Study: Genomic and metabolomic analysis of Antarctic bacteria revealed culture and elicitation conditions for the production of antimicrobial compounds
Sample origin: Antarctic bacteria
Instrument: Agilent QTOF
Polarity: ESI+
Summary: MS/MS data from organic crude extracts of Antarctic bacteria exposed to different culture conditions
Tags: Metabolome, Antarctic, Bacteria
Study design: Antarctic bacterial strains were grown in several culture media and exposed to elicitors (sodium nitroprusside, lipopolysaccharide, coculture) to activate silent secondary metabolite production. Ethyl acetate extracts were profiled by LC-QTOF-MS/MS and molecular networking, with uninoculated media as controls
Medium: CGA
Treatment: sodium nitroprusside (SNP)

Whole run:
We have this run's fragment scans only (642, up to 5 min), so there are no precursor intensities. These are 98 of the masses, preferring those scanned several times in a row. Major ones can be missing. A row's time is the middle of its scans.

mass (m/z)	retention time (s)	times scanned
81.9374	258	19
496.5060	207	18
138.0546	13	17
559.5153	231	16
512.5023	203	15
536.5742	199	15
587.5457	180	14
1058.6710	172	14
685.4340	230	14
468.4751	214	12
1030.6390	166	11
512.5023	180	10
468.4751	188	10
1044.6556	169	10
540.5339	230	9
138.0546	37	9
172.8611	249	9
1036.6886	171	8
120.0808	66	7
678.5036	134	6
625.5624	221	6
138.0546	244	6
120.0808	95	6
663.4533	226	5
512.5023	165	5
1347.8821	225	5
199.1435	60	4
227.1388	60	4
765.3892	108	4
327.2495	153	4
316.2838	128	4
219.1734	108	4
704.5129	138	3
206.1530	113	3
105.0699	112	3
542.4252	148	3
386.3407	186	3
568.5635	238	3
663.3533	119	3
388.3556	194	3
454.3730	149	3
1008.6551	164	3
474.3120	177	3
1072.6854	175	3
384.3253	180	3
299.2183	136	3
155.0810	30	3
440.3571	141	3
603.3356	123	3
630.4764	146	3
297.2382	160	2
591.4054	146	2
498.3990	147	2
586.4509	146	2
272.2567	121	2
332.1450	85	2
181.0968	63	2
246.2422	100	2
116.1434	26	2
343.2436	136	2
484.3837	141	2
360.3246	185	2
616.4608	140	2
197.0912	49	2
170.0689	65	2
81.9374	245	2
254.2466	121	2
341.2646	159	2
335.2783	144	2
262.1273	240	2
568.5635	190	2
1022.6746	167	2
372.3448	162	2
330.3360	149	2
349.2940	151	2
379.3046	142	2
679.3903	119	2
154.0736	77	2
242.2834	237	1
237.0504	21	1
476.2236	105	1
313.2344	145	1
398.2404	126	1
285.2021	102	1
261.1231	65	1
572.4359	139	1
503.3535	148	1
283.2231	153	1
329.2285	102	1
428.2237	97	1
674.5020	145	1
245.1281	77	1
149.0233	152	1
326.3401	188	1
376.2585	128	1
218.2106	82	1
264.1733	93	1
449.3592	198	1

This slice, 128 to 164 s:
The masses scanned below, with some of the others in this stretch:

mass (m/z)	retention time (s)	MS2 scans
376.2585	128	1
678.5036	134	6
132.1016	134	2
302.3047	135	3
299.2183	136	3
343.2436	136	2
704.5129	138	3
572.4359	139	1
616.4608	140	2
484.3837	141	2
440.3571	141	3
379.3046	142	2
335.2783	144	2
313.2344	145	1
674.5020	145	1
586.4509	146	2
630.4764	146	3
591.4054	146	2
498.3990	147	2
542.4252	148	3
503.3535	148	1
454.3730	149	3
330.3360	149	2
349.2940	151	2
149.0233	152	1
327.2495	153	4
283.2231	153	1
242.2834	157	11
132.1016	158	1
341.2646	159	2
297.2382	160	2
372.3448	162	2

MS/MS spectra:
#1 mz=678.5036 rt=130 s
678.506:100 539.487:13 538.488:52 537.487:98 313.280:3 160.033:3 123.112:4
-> [M+H]+ of PE 31:0, C36H72NO8P (rule-based lipid annotation).
Peak formulas, by exact mass:
537.487 C34H65O4+
678.506 C36H73NO8P+ precursor

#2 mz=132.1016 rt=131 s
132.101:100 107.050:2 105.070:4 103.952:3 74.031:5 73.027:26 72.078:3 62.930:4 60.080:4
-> The ion is C6H14NO2+. (p = 0.92). Likely class: Organonitrogen compounds.
Peak formulas, by exact mass:
60.080 C3H10N+ loss of C3H4O2
73.027 C3H5O2+ loss of C3H9N
132.101 C6H14NO2+ precursor
Possible structures for C6H14NO2 [M]+ (probability):
2-formyloxyethyl(trimethyl)azanium, C[N+](C)(C)CCOC=O (0.29)
none of these (0.71)

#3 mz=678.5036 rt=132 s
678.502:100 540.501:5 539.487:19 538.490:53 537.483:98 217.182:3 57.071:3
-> Lipid: PE 31:0 (C36H72NO8P, [M+H]+).
Peak formulas, by exact mass:
537.483 C34H65O4+
678.502 C36H73NO8P+ precursor

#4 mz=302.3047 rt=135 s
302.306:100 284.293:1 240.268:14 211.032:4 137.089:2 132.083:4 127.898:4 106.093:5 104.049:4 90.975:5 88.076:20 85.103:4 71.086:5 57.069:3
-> The ion is C18H40NO2+. (p = 0.98).
Peak formulas, by exact mass:
57.069 C4H9+
71.086 C5H11+
88.076 C4H10NO+
240.268 C16H34N+ loss of C2H6O2
284.293 C18H38NO+ loss of H2O
302.306 C18H40NO2+ precursor

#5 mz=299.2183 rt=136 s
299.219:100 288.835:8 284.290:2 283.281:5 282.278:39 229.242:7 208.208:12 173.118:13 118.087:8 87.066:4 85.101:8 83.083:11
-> Best ion formula, uncertain: C17H31O4+. This spectrum alone may not be enough to confirm it.

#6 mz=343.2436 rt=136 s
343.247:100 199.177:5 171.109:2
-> Best ion formula, uncertain: C17H36NaO5+. Another ion of the same compound would help confirm this.

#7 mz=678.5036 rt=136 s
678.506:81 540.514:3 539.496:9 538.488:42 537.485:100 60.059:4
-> Lipid: PE 31:0 (C36H72NO8P, [M+H]+).
Peak formulas, by exact mass:
537.485 C34H65O4+
678.506 C36H73NO8P+ precursor

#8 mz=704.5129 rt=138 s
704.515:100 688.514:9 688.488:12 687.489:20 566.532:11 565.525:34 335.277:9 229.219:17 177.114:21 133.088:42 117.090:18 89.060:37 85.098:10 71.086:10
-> Best ion formula, uncertain: C34H74NO13+. (p = 0.75).
Peak formulas, by exact mass:
71.086 C5H11+
89.060 C4H9O2+
117.090 C6H13O2+
335.277 C18H39O5+
687.489 C34H71O13+ loss of NH3
688.488 C33H70NO13+ loss of CH4
704.515 C34H74NO13+ precursor

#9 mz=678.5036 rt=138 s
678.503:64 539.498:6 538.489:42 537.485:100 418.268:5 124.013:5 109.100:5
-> PE 31:0, C36H72NO8P, [M+H]+; phosphatidylethanolamine by its class-specific fragments.
Peak formulas, by exact mass:
109.100 C8H13+
418.268 C21H41NO5P+
537.485 C34H65O4+
678.503 C36H73NO8P+ precursor

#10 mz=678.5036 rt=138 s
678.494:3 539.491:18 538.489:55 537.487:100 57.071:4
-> phosphatidylethanolamine; PE 31:0; C36H72NO8P; [M+H]+.
Peak formulas, by exact mass:
57.071 C4H9+
537.487 C34H65O4+

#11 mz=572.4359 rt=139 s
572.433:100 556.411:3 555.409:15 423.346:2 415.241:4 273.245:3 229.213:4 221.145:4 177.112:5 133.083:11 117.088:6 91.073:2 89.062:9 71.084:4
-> The ion is C28H62NO10+. A better scan would help confirm this.

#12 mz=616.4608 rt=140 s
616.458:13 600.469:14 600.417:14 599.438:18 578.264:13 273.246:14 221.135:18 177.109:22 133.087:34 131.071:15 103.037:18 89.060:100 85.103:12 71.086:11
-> Tentatively CCCCCCCCCCOCCOCCOCCOCCOCCOCCOCCOCCOCCOCCO or a related isomer (C30H62O11, [M+NH4]+). (p = 0.50).
Peak formulas, by exact mass:
71.086 C5H11+
89.060 C4H9O2+
103.037 C4H7O3+
131.071 C6H11O3+
133.087 C6H13O3+
599.438 C30H63O11+ loss of NH3
616.458 C30H66NO11+ precursor
Possible structures for C30H62O11 [M+NH4]+ (probability):
CCCCCCCCCCOCCOCCOCCOCCOCCOCCOCCOCCOCCOCCO (0.34)
none of these (0.66)

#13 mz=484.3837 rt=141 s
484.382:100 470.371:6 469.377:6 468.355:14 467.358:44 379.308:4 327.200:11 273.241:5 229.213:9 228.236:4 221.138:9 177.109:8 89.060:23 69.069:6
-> The ion is C24H54NO8+. (p = 0.99). Likely class: Organooxygen compounds.
Peak formulas, by exact mass:
69.069 C5H9+
89.060 C4H9O2+
221.138 C10H21O5+
327.200 C14H31O8+
467.358 C24H51O8+ loss of NH3
468.355 C23H50NO8+ loss of CH4
484.382 C24H54NO8+ precursor

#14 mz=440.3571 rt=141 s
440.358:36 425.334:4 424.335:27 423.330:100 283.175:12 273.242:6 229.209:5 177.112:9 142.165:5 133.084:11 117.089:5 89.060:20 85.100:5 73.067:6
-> Tentatively CCCCCCCCCCOCCOCCOCCOCCOCCOCCO or a related isomer (C22H46O7, [M+NH4]+). (p = 0.59). Likely class: Organooxygen compounds.
Peak formulas, by exact mass:
85.100 C6H13+
89.060 C4H9O2+
117.089 C6H13O2+
133.084 C6H13O3+
177.112 C8H17O4+
283.175 C12H27O7+
423.330 C22H47O7+ loss of NH3
440.358 C22H50NO7+ precursor

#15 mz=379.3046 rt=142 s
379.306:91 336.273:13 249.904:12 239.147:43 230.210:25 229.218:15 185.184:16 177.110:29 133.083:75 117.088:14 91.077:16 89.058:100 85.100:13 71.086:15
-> The ion is C20H43O6+. A better scan would help confirm this.

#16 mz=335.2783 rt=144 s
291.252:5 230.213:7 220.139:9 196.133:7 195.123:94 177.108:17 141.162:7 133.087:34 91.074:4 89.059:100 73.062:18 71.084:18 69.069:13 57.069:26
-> Tentatively 2-[2-[2-(2-decoxyethoxy)ethoxy]ethoxy]ethanol, CCCCCCCCCCOCCOCCOCCOCCO or a related isomer (C18H38O5, [M+H]+). (p = 0.52). Likely class: Organooxygen compounds.
Peak formulas, by exact mass:
57.069 C4H9+
69.069 C5H9+
71.084 C5H11+
91.074 C4H11O2+
141.162 C10H21+
195.123 C8H19O5+
291.252 C16H35O4+ loss of C2H4O

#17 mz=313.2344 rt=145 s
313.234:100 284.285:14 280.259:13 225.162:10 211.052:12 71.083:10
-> The ion is C16H34NaO4+. Another ion of the same compound would help confirm this.

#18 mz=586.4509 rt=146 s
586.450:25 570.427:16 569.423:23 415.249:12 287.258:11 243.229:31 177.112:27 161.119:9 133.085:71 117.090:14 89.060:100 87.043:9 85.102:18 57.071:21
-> Tentatively CCCCCCCCCCCOCCOCCOCCOCCOCCOCCOCCOCCOCCO or a related isomer (C29H60O10, [M+NH4]+). (p = 0.67). Likely class: Organooxygen compounds.
Peak formulas, by exact mass:
57.071 C4H9+
85.102 C6H13+
87.043 C4H7O2+
89.060 C4H9O2+
117.090 C6H13O2+
133.085 C6H13O3+
177.112 C8H17O4+
243.229 C15H31O2+
287.258 C17H35O3+
415.249 C18H39O10+
569.423 C29H61O10+ loss of NH3
586.450 C29H64NO10+ precursor

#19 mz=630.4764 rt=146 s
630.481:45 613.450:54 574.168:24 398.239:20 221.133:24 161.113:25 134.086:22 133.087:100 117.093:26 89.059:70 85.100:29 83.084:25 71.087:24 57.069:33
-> C31H68NO11+; most likely C31H64O11 as [M+NH4]+. No structure assigned. (p = 0.81). Likely class: Organooxygen compounds.
Peak formulas, by exact mass:
57.069 C4H9+
71.087 C5H11+
83.084 C6H11+
85.100 C6H13+
89.059 C4H9O2+
133.087 C6H13O3+
221.133 C17H17+
613.450 C31H65O11+ loss of NH3
630.481 C31H68NO11+ precursor
Possible structures for C31H64O11 [M+NH4]+ (probability):
CCCCCCCCCCCOCCOCCOCCOCCOCCOCCOCCOCCOCCOCCO (0.47)
CCCCCC(CCCCC)OCCOCCOCCOCCOCCOCCOCCOCCOCCOCCO (0.04)
CCCCCCOCCOCCOCCOCCOCCOCCOCCOCCOCCOCCOCCCCC (0.04)
CCCCCCCCCCCCCOC(O)COCCOCCOCCOCCOCCOCCOCCOCCO (0.03)
none of these (0.42)

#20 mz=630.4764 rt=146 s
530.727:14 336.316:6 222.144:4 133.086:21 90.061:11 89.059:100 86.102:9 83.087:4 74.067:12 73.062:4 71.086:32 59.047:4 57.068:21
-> C31H68NO11+; most likely C31H64O11 as [M+NH4]+. No structure assigned. (p = 0.91). Likely class: Organooxygen compounds.
Peak formulas, by exact mass:
57.068 C4H9+
71.086 C5H11+
83.087 C6H11+
89.059 C4H9O2+
133.086 C6H13O3+
Possible structures for C31H64O11 [M+NH4]+ (probability):
CCCCCCCCCCCOCCOCCOCCOCCOCCOCCOCCOCCOCCOCCO (0.44)
CCCCCC(CCCCC)OCCOCCOCCOCCOCCOCCOCCOCCOCCOCCO (0.06)
none of these (0.50)

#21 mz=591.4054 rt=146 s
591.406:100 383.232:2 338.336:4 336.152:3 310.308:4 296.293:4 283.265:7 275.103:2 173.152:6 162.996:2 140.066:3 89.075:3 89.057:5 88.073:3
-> Appears at about the same time as scan 18, and together they fit one molecule, C29H60O10, as [M+NH4]+ there and [M+Na]+ here. The ion is then C29H60NaO10+.

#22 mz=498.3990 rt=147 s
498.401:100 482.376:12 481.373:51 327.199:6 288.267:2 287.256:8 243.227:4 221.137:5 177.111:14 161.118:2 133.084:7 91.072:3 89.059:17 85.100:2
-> Tentatively CCCCCCCCCCCOCCOCCOCCOCCOCCOCCOCCO or a related isomer (C25H52O8, [M+NH4]+). (p = 0.51). Likely class: Organooxygen compounds.
Peak formulas, by exact mass:
85.100 C6H13+
89.059 C4H9O2+
161.118 C8H17O3+
177.111 C8H17O4+
221.137 C10H21O5+
327.199 C14H31O8+
481.373 C25H53O8+ loss of NH3
498.401 C25H56NO8+ precursor

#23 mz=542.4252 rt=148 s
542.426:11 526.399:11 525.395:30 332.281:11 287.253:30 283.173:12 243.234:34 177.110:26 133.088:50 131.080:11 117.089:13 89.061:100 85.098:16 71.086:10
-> The ion is C27H60NO9+. (p = 0.96). Likely class: Organooxygen compounds. A better scan would help confirm this.
Peak formulas, by exact mass:
71.086 C5H11+
89.061 C4H9O2+
283.173 C12H27O7+
525.395 C27H57O9+ loss of NH3
542.426 C27H60NO9+ precursor

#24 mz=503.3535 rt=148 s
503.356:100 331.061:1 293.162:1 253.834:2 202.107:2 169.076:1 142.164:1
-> Comes out with scan 22, and the two masses fit one molecule, C25H52O8, as [M+NH4]+ there and [M+Na]+ here. The ion is then C25H52NaO8+.

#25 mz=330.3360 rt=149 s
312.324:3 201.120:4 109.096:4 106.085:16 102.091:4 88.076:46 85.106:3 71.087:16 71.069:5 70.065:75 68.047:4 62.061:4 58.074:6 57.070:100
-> Tentatively 2-[hexadecyl(2-hydroxyethyl)amino]ethanol, CCCCCCCCCCCCCCCCN(CCO)CCO or a related isomer (C20H43NO2, [M+H]+). (p = 0.54).
Peak formulas, by exact mass:
57.070 C4H9+
70.065 C4H8N+
71.087 C5H11+
88.076 C4H10NO+
106.085 C4H12NO2+

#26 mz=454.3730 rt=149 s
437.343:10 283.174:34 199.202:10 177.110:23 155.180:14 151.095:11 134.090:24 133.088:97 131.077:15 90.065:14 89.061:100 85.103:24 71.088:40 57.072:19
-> The ion is C23H52NO7+. (p = 1.00). Likely class: Organooxygen compounds.
Peak formulas, by exact mass:
89.061 C4H9O2+
151.095 C6H15O4+
155.180 C11H23+
177.110 C8H17O4+
283.174 C12H27O7+
437.343 C23H49O7+ loss of NH3

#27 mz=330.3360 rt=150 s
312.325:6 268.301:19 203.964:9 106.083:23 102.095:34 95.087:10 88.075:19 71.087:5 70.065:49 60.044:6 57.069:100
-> The ion is C20H44NO2+. (p = 1.00).
Peak formulas, by exact mass:
57.069 C4H9+
71.087 C5H11+
268.301 C18H38N+ loss of C2H6O2
312.325 C20H42NO+ loss of H2O

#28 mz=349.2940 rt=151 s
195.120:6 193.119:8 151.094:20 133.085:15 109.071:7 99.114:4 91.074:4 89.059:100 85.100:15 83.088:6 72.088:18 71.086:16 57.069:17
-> C19H41O5+; most likely C19H40O5 as [M+H]+. No structure assigned. (p = 0.94). Likely class: Organooxygen compounds.
Peak formulas, by exact mass:
57.069 C4H9+
71.086 C5H11+
85.100 C6H13+

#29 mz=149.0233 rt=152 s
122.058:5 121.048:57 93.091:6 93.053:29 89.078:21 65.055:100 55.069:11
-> Best ion formula, uncertain: C8H5O3+. A better scan would help confirm this. Some main peaks are unassigned, so the spectrum may be mixed.

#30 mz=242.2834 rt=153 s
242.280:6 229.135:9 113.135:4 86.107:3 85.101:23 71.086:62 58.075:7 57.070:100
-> The ion is C16H36N+. (p = 1.00). Likely class: Organonitrogen compounds.
Peak formulas, by exact mass:
57.070 C4H9+
71.086 C5H11+
85.101 C6H13+

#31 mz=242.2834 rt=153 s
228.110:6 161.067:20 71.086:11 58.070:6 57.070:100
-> The ion is C16H36N+. (p = 1.00). Likely class: Organonitrogen compounds.
Peak formulas, by exact mass:
57.070 C4H9+
71.086 C5H11+

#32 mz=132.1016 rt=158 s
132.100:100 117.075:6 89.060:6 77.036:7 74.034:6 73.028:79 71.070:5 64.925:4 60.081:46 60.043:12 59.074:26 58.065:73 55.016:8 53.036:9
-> The ion is C6H14NO2+. (p = 1.00). Likely class: Organonitrogen compounds.
Peak formulas, by exact mass:
58.065 C3H8N+ loss of C3H6O2
60.043 C2H6NO+ loss of C4H8O
60.081 C3H10N+ loss of C3H4O2
73.028 C3H5O2+ loss of C3H9N
89.060 C4H9O2+ loss of C2H5N
132.100 C6H14NO2+ precursor
Possible structures for C6H13NO2 [M+H]+ (probability):
Beta-alanine betaine, C[N+](C)(C)CCC(=O)[O-] (0.44)
none of these (0.56)

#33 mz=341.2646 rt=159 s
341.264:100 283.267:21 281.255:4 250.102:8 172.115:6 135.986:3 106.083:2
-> The ion is C18H38NaO4+. Another ion of the same compound would help confirm this.

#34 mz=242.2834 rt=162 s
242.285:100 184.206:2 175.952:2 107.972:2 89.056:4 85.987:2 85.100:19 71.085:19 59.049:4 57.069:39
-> The ion is C16H36N+. (p = 1.00). Likely class: Organonitrogen compounds.
Peak formulas, by exact mass:
57.069 C4H9+
71.085 C5H11+
85.100 C6H13+
184.206 C12H26N+ loss of C4H10
242.285 C16H36N+ precursor

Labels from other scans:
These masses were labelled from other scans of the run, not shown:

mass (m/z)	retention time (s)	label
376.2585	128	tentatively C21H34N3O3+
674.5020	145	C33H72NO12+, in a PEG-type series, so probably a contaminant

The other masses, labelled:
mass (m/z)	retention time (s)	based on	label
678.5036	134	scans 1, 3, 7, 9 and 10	PE 31:0, C36H72NO8P [M+H]+
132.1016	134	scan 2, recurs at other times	C6H14NO2+ (perhaps background, or a peak's tail)
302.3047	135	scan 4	C18H40NO2+
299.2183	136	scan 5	tentatively C17H31O4+
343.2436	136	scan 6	tentatively C17H36NaO5+
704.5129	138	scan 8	tentatively C34H74NO13+
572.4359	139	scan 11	probably C28H62NO10+
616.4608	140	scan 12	tentatively CCCCCCCCCCOCCOCCOCCOCCOCCOCCOCCOCCOCCOCCO or an isomer, C30H62O11 [M+NH4]+, usually a lab contaminant
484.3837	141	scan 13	C24H54NO8+
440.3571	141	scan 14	tentatively CCCCCCCCCCOCCOCCOCCOCCOCCOCCO or an isomer, C22H46O7 [M+NH4]+, usually a lab contaminant
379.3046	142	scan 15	probably C20H43O6+
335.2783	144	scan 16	tentatively 2-[2-[2-(2-decoxyethoxy)ethoxy]ethoxy]ethanol or an isomer, C18H38O5 [M+H]+, usually a lab contaminant
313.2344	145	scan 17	probably C16H34NaO4+
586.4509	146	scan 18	tentatively CCCCCCCCCCCOCCOCCOCCOCCOCCOCCOCCOCCOCCO or an isomer, C29H60O10 [M+NH4]+, usually a lab contaminant
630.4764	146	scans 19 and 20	probably C31H64O11 [M+NH4]+, in a PEG-type series, so probably a contaminant
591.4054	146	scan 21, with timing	probably [M+Na]+ of the molecule that gives 586.4509 (tentatively CCCCCCCCCCCOCCOCCOCCOCCOCCOCCOCCOCCOCCO or an isomer), usually a lab contaminant
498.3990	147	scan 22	tentatively CCCCCCCCCCCOCCOCCOCCOCCOCCOCCOCCO or an isomer, C25H52O8 [M+NH4]+, usually a lab contaminant
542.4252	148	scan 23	probably C27H60NO9+, in a PEG-type series, so probably a contaminant
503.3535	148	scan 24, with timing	probably [M+Na]+ of the molecule that gives 498.3990 (tentatively CCCCCCCCCCCOCCOCCOCCOCCOCCOCCOCCO or an isomer), usually a lab contaminant
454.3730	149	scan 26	C23H52NO7+, in a PEG-type series, so probably a contaminant
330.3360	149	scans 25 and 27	tentatively 2-[hexadecyl(2-hydroxyethyl)amino]ethanol or an isomer, C20H43NO2 [M+H]+, usually a lab contaminant
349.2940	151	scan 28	probably C19H40O5 [M+H]+
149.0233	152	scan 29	tentatively C8H5O3+ (the spectrum may be mixed)
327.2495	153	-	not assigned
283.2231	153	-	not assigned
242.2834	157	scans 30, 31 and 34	C16H36N+
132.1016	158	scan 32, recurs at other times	C6H14NO2+ (perhaps background, or a peak's tail)
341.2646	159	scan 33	probably C18H38NaO4+
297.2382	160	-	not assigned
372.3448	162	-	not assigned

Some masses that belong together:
- At 146 s, 2 masses probably come from one molecule, tentatively CCCCCCCCCCCOCCOCCOCCOCCOCCOCCOCCOCCOCCO or an isomer (C29H60O10), usually a lab contaminant: 586.4509 [M+NH4]+ and 591.4054 [M+Na]+.
- At 147 s, 2 masses probably come from one molecule, tentatively CCCCCCCCCCCOCCOCCOCCOCCOCCOCCOCCO or an isomer (C25H52O8), usually a lab contaminant: 498.3990 [M+NH4]+ and 503.3535 [M+Na]+.